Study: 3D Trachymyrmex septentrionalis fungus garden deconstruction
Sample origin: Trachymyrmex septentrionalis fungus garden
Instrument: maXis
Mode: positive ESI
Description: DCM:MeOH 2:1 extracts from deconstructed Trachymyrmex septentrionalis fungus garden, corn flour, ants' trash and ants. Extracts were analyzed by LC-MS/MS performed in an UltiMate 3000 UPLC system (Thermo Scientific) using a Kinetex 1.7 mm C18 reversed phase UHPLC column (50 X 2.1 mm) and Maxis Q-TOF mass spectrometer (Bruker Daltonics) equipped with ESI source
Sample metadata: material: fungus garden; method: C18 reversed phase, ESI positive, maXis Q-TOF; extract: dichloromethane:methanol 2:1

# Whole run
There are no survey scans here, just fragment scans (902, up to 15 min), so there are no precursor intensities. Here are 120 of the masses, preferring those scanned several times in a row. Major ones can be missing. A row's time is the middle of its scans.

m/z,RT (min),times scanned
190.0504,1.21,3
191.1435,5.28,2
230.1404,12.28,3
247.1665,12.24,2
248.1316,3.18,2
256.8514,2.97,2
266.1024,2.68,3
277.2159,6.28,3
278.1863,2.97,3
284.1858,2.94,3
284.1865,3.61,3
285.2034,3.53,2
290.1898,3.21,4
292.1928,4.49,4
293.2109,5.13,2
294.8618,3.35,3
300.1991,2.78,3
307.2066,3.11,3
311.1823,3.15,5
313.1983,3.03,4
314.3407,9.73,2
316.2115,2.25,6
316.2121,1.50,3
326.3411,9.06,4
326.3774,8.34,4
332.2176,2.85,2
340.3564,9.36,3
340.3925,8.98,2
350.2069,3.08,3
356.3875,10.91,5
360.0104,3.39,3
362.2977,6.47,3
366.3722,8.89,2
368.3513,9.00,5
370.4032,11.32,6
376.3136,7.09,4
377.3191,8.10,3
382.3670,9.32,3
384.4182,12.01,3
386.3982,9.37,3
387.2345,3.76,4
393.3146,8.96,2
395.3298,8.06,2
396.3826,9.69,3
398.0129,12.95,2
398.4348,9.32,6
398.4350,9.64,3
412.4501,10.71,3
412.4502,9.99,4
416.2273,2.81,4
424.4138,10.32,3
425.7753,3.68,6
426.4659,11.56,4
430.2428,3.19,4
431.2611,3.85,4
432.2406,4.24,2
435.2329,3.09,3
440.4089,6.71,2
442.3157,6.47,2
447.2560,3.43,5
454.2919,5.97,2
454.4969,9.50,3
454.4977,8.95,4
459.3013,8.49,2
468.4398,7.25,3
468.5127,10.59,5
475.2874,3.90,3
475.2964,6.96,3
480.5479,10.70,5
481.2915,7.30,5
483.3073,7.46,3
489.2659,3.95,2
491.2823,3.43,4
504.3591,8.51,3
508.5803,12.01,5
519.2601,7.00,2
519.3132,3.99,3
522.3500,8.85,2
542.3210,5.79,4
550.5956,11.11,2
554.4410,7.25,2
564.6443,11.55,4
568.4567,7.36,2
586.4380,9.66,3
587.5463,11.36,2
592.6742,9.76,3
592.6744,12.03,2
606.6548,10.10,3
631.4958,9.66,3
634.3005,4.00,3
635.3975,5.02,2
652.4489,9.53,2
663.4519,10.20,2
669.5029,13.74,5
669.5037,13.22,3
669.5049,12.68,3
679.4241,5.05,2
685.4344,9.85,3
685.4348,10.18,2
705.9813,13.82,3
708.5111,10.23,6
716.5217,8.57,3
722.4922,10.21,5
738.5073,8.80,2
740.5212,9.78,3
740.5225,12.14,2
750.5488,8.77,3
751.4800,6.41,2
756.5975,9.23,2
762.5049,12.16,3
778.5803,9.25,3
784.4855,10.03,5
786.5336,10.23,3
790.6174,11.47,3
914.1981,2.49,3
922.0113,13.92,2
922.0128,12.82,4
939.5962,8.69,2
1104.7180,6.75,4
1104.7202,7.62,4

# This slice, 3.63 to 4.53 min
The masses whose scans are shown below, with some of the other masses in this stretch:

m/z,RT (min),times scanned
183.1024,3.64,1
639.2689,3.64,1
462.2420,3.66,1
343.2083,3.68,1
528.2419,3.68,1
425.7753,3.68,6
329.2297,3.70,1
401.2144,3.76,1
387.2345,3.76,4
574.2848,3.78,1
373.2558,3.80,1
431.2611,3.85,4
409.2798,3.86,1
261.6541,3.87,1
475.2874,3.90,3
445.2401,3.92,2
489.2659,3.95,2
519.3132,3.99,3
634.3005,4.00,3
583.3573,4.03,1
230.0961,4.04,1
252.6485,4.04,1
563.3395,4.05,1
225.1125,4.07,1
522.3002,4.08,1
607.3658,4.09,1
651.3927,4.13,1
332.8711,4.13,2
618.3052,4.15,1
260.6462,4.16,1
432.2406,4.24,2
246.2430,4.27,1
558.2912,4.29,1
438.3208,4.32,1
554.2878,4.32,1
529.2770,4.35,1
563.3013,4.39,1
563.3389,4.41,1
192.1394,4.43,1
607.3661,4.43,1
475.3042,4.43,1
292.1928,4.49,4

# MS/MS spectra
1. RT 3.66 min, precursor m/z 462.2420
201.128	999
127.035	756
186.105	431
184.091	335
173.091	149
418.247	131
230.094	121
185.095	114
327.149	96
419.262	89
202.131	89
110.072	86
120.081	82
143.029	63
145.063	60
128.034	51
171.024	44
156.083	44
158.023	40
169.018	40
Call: Low-mass fragments fit 128.034 C5H6NO3+, 120.081 C8H10N+.

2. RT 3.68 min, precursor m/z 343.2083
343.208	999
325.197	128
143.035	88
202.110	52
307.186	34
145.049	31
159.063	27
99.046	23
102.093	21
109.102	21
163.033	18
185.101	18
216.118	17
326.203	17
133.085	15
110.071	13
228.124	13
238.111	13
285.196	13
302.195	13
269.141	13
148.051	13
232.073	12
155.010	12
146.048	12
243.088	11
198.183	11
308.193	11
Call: Ion formula C16H32NaO6+; adduct and structure open. This scan alone may not settle the call.

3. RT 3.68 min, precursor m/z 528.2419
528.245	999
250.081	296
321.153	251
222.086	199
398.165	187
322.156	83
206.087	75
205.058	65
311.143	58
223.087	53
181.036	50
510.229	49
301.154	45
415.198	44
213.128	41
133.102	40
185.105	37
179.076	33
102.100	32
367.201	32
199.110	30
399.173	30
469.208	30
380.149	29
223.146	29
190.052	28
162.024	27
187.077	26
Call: Likely formula C24H35N5O7 ([M+Na]+, ion C24H35N5NaO7+). Class: Carboxylic acids and derivatives.
Peak assignments: 133.102 = C10H13+; 181.036 = C6H5N4O3+; 185.105 = C10H14N2Na+; 187.077 = C12H11O2+; 199.110 = C12H16NaO+; 213.128 = C15H17O+; 321.153 = C13H22N4NaO4+; 398.165 = C14H25N5NaO7+; 399.173 = C14H26N5NaO7+•; 528.245 = precursor

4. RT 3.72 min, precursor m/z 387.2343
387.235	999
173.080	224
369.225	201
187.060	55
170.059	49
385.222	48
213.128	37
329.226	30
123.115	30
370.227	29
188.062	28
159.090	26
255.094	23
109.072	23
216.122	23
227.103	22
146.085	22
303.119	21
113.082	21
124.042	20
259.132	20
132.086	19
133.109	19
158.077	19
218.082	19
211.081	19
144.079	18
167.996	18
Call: Likely formula C18H36O7 ([M+Na]+, ion C18H36NaO7+). Class: Fatty Acyls. This scan alone may not settle the call.
Chance of each structure for C18H36O7 [M+Na]+: [(2R,3R,4R,5S)-2,3,4,5,6-pentahydroxyhexyl] dodecanoate, CCCCCCCCCCCC(=O)OCC(O)C(O)C(O)C(O)CO 12%; CCCCCCCCCCCC(=O)OC(CO)C(O)C(O)C(O)CO 12%; CCCCCCCCCCCC(=O)OC(C(O)CO)C(O)C(O)CO 4%; something else 72%
Peak assignments: 173.080 = C8H13O4+; 187.060 = C8H11O5+; 211.081 = C7H15O7+; 369.225 = C18H34NaO6+ (loss of H2O); 387.235 = precursor

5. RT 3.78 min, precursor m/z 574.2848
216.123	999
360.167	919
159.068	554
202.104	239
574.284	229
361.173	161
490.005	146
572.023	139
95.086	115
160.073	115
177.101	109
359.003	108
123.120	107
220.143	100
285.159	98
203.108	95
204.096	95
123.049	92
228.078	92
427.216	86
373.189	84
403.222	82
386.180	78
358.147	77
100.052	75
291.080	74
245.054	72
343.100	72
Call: Ion formula probably C27H44NO12+. This scan alone may not settle the call.
Peak assignments: 95.086 = C7H11+; 159.068 = C10H9NO+•; 216.123 = C10H18NO4+; 360.167 = C16H26NO8+; 373.189 = C18H29O8+; 427.216 = C18H35O11+; 574.284 = precursor

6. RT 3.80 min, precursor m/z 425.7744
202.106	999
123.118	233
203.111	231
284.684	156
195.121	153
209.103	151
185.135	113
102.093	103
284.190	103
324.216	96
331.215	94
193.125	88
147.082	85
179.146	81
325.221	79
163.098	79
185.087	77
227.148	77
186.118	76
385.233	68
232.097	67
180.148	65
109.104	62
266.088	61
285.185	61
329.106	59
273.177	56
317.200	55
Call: Low-mass fragments fit 123.118 C9H15+, 102.093 C5H12NO+.

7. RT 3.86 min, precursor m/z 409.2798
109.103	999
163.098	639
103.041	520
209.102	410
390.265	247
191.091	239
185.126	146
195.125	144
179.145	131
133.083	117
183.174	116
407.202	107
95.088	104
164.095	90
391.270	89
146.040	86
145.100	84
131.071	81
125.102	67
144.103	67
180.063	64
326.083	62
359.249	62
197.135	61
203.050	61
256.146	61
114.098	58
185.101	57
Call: Ion formula probably C20H41O8+. Another ion of the same compound would help confirm this. Some main peaks are unassigned, so the spectrum may be mixed.

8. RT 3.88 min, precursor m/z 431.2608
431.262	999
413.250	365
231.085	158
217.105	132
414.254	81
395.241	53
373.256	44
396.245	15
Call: Likely formula C20H40O8 ([M+Na]+, ion C20H40NaO8+). This scan alone may not settle the call.
Peak assignments: 217.105 = C8H18NaO5+; 231.085 = C8H16NaO6+; 373.256 = C18H38NaO6+ (loss of C2H2O2); 413.250 = C20H38NaO7+ (loss of H2O); 431.262 = precursor

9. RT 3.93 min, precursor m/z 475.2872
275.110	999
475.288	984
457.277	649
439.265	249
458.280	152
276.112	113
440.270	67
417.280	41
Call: Candidate ion formulas, none certain: C29H36FN4O+, score 0.78. Top candidate: [M+H]+ of C29H35FN4O. Mass differences fit H2O to 457.277.

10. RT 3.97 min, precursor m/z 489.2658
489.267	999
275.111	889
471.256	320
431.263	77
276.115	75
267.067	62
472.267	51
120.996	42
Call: Ion formula probably C22H42NaO10+.
Peak assignments: 275.111 = C10H20NaO7+; 471.256 = C22H40NaO9+ (loss of H2O); 489.267 = precursor

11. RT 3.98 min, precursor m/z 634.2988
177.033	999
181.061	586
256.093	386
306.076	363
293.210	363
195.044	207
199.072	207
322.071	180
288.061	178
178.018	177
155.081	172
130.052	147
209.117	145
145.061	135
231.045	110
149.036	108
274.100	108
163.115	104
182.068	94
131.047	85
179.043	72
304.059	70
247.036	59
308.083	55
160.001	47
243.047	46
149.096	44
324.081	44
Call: Ion formula probably C28H48N3O11S+.
Peak assignments: 130.052 = C8H6N2+•; 145.061 = C5H9N2O3+; 149.036 = C7H5N2O2+; 149.096 = C10H13O+; 178.018 = C5H8NO4S+; 181.061 = C8H9N2O3+; 199.072 = C8H11N2O4+; 209.117 = C12H17O3+; 247.036 = C11H7N2O5+; 274.100 = C14H16N3OS+; 293.210 = C13H29N2O5+

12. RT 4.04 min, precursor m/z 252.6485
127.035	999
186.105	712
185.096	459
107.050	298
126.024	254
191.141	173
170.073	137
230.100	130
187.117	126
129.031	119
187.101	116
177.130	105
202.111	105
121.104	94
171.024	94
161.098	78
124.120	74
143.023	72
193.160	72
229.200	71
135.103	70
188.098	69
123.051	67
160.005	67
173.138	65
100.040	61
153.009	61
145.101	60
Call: Not annotated.

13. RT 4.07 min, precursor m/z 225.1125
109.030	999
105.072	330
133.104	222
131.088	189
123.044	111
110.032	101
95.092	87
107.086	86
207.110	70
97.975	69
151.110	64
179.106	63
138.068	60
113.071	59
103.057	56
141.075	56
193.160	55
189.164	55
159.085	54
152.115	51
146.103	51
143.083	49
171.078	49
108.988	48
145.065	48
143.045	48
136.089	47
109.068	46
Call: Ion formula C12H17O4+; adduct and structure open. This scan alone may not settle the call. Some main peaks are unassigned, so the spectrum may be mixed.

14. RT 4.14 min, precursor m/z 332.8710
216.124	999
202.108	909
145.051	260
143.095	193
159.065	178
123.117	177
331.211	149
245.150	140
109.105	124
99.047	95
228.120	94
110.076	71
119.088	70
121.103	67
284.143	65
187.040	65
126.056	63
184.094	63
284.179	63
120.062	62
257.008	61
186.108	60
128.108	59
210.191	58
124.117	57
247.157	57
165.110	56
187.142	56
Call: Low-mass fragments fit 128.108 C7H14NO+, 126.056 C6H8NO2+, 123.117 C9H15+.

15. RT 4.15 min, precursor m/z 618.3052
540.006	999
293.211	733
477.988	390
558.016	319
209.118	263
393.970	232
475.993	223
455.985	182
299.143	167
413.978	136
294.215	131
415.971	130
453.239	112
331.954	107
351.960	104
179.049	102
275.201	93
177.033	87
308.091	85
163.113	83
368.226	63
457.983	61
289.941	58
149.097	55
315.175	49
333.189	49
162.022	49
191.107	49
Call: Likely formula C28H47N3O10S ([M+H]+, ion C28H48N3O10S+). Some main peaks are unassigned, so the spectrum may be mixed.

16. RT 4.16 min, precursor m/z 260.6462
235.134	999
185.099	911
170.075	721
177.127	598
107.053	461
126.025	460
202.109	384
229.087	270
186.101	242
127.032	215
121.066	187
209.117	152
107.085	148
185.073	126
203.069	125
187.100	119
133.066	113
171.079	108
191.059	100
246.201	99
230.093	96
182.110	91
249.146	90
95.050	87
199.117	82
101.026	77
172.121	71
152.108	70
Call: No annotation.

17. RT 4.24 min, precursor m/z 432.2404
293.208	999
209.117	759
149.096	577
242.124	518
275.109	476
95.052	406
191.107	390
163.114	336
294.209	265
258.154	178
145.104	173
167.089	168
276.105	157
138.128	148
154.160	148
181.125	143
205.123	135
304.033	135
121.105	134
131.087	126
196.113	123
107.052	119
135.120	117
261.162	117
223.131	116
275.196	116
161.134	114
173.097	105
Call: Low-mass fragments fit 161.134 C12H17+, 154.160 C10H20N+, 138.128 C9H16N+, 131.087 C10H11+.

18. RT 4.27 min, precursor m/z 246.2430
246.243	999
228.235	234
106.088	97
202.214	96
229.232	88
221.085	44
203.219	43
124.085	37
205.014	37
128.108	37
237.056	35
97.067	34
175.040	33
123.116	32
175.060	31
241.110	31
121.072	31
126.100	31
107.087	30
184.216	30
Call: Likely formula C14H31NO2 ([M+H]+, ion C14H32NO2+).

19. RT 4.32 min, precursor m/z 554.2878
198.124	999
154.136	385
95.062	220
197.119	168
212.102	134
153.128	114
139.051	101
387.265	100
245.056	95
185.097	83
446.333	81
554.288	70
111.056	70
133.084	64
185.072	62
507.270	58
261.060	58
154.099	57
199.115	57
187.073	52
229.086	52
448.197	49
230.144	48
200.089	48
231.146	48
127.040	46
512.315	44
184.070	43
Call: Low-mass fragments fit 153.128 C10H17O+, 111.056 C5H7N2O+.

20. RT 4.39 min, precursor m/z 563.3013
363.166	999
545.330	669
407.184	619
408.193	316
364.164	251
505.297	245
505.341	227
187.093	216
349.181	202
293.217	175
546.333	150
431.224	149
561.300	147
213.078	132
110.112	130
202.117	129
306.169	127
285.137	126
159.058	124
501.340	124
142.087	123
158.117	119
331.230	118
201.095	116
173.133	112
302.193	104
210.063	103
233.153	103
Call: Low-mass fragments fit 173.133 C13H17+, 142.087 C7H12NO2+.

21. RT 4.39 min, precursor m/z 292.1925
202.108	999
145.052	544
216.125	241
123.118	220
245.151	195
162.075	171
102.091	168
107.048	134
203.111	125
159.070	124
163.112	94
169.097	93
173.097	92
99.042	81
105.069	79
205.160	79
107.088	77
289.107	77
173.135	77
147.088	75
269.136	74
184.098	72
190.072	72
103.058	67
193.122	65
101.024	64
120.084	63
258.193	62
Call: Low-mass fragments fit 101.024 C4H5O3+.

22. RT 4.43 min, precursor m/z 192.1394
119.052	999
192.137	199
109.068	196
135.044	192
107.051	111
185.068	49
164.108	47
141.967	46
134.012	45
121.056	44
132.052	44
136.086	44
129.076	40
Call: Ion formula C12H18NO+; adduct and structure open. Some main peaks are unassigned, so the spectrum may be mixed.

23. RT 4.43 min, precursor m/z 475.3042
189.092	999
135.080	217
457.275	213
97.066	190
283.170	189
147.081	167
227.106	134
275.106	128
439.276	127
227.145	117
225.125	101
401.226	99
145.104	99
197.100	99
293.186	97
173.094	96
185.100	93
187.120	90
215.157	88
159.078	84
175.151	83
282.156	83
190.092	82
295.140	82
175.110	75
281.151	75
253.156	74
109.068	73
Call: Ion formula probably C28H43O6+. This scan alone may not settle the call.
Peak assignments: 97.066 = C6H9O+; 135.080 = C9H11O+; 147.081 = C10H11O+; 189.092 = C12H13O2+; 227.106 = C15H15O2+; 227.145 = C16H19O+; 283.170 = C19H23O2+

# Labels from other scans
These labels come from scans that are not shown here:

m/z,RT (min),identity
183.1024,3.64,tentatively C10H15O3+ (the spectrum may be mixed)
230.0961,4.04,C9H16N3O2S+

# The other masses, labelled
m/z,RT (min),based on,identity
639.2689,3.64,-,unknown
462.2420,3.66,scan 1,unknown
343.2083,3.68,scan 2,"probably C16H32NaO6+, in a PEG-type series, so probably a contaminant"
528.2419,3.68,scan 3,probably C24H35N5O7 [M+Na]+
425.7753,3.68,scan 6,unknown
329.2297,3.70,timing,"probably [M+H-2H2O]+ of the molecule that gives 387.2345 (C18H36O7), in a PEG-type series, so probably a contaminant"
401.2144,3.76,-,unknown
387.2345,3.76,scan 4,"probably C18H36O7 [M+Na]+, in a PEG-type series, so probably a contaminant"
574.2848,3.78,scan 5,tentatively C27H44NO12+
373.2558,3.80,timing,"probably [M+H-2H2O]+ of the molecule that gives 431.2611 (C20H40O8), in a PEG-type series, so probably a contaminant"
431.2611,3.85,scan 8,"probably C20H40O8 [M+Na]+, in a PEG-type series, so probably a contaminant"
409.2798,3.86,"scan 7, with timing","probably [M+H]+ of the molecule that gives 431.2611 (C20H40O8), in a PEG-type series, so probably a contaminant"
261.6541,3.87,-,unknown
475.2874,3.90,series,"likely an ethoxylated polymer, in a series 44.026 Da apart in neutral mass"
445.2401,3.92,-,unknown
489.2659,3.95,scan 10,tentatively C22H42NaO10+
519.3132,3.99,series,"likely an ethoxylated polymer, in a series 44.026 Da apart in neutral mass"
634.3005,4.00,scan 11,tentatively C28H48N3O11S+
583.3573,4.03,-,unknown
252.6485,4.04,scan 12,unknown
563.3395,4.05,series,"likely an ethoxylated polymer, in a series 44.026 Da apart in neutral mass"
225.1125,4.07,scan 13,probably C12H17O4+ (the spectrum may be mixed)
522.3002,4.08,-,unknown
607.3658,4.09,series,"likely an ethoxylated polymer, in a series 44.026 Da apart in neutral mass"
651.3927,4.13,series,"likely an ethoxylated polymer, in a series 44.026 Da apart in neutral mass"
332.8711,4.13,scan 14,unknown
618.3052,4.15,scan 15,probably C28H47N3O10S [M+H]+ (the spectrum may be mixed)
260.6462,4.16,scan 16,unknown
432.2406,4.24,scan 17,unknown
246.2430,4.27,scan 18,probably C14H31NO2 [M+H]+
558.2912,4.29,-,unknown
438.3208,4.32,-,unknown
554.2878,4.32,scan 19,unknown
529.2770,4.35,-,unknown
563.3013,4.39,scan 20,unknown
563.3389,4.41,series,"likely an ethoxylated polymer, in a series 44.026 Da apart in neutral mass"
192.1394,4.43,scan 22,probably C12H18NO+ (the spectrum may be mixed)
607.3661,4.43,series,"likely an ethoxylated polymer, in a series 44.026 Da apart in neutral mass"
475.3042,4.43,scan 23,tentatively C28H43O6+
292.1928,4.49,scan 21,unknown

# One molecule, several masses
- At 3.76 min, 2 masses probably come from one molecule, C18H36O7, in a PEG-type series, so probably a contaminant: 387.2345 [M+Na]+ and 329.2297 [M+H-2H2O]+.
- At 3.85 min, 3 masses probably come from one molecule, C20H40O8, in a PEG-type series, so probably a contaminant: 431.2611 [M+Na]+, 409.2798 [M+H]+ and 373.2558 [M+H-2H2O]+.